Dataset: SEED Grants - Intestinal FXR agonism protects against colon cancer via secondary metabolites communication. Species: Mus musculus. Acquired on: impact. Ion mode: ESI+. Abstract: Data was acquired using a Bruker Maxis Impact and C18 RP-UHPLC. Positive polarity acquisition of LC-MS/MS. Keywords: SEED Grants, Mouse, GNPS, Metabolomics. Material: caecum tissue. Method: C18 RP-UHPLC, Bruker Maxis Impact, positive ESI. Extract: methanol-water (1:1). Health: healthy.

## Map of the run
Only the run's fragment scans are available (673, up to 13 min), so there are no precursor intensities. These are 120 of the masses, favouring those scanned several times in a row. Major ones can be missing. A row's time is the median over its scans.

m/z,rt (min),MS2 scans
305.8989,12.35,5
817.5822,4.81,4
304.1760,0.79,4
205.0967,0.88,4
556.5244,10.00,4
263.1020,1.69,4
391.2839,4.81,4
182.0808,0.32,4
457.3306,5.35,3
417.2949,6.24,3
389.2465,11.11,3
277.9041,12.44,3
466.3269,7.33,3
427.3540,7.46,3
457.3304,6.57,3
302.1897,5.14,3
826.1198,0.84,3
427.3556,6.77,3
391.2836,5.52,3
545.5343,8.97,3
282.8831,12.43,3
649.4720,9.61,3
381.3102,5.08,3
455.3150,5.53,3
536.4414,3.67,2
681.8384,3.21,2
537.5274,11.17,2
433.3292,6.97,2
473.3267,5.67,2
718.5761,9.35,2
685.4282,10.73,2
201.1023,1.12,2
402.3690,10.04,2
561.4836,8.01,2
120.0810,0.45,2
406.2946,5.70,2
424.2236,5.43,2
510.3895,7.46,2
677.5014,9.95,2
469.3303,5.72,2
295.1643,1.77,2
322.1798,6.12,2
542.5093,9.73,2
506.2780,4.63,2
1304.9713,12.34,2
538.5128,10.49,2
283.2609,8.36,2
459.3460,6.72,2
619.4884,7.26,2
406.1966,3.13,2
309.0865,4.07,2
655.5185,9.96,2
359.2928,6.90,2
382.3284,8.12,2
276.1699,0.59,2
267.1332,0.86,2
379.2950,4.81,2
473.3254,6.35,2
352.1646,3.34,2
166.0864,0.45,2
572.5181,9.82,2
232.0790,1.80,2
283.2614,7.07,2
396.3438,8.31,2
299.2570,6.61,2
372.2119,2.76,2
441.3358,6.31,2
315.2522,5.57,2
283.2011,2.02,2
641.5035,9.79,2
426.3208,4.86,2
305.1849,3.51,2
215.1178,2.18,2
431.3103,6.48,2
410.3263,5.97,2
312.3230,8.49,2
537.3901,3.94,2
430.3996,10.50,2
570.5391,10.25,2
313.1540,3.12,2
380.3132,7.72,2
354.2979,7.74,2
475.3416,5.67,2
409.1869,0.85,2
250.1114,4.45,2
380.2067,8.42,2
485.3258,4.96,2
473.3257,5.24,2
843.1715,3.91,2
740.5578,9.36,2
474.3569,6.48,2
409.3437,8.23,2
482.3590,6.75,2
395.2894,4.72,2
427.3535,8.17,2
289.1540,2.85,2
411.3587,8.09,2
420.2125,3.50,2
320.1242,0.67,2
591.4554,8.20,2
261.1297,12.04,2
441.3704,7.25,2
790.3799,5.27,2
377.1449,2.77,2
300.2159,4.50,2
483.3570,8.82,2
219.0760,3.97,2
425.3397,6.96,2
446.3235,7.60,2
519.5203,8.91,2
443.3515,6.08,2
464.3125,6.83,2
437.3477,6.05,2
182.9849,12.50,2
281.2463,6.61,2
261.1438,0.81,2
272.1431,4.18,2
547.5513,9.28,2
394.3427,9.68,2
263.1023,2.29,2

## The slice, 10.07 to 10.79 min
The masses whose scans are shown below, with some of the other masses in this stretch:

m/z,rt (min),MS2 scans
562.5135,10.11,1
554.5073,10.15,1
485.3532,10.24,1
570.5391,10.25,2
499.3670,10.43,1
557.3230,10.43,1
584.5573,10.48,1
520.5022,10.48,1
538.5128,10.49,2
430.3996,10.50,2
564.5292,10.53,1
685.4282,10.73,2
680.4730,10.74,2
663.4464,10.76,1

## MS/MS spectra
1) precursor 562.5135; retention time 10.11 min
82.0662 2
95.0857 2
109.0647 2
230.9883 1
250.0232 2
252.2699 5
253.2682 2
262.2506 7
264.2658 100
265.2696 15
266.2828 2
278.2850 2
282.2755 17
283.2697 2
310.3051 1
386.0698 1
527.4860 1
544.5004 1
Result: A weak lead: Cer 36:3;O2, C36H67NO3, [M+H]+.
Peak formulas, by exact mass:
  252.2699 C17H34N+
  262.2506 C18H32N+
  264.2658 C18H34N+

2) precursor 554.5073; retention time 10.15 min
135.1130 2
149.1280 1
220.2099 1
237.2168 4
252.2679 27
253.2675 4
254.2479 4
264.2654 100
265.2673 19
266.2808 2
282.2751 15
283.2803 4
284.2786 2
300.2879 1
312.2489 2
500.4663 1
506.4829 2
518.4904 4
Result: Tentative composition C34H68NO4+. This ion alone may not settle the call. Much of the strong signal is not assigned to this ion.

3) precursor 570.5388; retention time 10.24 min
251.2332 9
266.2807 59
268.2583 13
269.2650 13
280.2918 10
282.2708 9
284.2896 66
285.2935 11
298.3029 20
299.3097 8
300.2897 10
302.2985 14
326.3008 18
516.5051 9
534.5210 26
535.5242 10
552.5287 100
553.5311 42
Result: Composition C35H72NO4+; not identified further. Much of the strong signal is not assigned to this ion.

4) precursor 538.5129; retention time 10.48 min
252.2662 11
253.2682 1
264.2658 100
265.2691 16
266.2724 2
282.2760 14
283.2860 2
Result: Likely the lipid Cer 34:1;O2 (C34H67NO3, [M+H]+). A better scan would help confirm this.
Peak formulas, by exact mass:
  252.2662 C17H34N+
  264.2658 C18H34N+

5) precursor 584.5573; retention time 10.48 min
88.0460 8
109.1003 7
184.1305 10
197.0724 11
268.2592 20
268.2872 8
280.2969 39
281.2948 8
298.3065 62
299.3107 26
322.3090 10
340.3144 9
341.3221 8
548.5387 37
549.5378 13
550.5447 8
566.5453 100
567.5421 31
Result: Tentative composition C36H74NO4+.
Peak formulas, by exact mass:
  109.1003 C8H13+
  280.2969 C19H38N+
  548.5387 C36H70NO2+ (2 H2O lost)
  566.5453 C36H72NO3+ (H2O lost)

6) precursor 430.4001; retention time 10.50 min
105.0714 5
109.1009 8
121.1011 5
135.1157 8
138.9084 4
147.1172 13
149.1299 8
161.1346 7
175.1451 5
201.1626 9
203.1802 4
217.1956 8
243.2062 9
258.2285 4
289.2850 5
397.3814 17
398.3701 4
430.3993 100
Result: Tentative composition C29H52NO+. A better scan would help confirm this.

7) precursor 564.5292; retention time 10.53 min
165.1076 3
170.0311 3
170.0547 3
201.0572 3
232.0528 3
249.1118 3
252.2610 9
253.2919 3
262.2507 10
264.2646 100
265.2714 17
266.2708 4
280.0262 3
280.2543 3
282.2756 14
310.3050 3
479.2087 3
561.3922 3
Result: Composition C36H70NO3+; not identified further. A better scan would help confirm this. Much of the strong signal is not assigned to this ion.

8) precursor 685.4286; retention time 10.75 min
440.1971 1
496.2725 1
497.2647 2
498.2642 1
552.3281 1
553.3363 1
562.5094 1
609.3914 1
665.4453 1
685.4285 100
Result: Tentative composition C42H63NaO4P+. This ion alone may not settle the call.

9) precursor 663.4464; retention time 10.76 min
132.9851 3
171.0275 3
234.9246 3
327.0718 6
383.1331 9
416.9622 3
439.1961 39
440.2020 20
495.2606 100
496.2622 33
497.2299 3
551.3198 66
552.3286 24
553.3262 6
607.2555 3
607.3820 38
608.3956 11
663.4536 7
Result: Tentative composition C42H64O4P+. This ion alone may not settle the call. Much of the strong signal is not assigned to this ion.

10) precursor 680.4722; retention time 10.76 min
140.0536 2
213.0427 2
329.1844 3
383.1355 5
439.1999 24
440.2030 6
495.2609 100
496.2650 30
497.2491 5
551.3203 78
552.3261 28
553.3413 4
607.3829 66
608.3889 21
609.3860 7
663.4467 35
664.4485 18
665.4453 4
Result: Tentative composition C42H67NO4P+. Class: Organic phosphoric acids and derivatives.
Peak formulas, by exact mass:
  439.1999 C26H32O4P+
  495.2609 C30H40O4P+ (C12H27N lost)
  553.3413 C34H50O4P+ (C8H17N lost)
  663.4467 C42H64O4P+ (NH3 lost)
  664.4485 C41H63NO4P+ (CH4 lost)

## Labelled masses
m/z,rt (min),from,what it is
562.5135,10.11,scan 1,"tentatively Cer 36:3;O2, C36H67NO3 [M+H]+"
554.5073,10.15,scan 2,tentatively C34H68NO4+ (the spectrum may be mixed)
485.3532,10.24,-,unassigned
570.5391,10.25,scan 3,probably C35H72NO4+ (the spectrum may be mixed)
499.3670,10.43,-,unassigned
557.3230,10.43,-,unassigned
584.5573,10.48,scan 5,tentatively C36H74NO4+
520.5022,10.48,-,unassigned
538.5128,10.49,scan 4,"likely Cer 34:1;O2, C34H67NO3 [M+H]+"
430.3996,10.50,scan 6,tentatively C29H52NO+
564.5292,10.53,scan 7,probably C36H70NO3+ (the spectrum may be mixed)
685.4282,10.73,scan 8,tentatively C42H63NaO4P+
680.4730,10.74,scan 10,tentatively C42H67NO4P+
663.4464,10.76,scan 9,tentatively C42H64O4P+ (the spectrum may be mixed)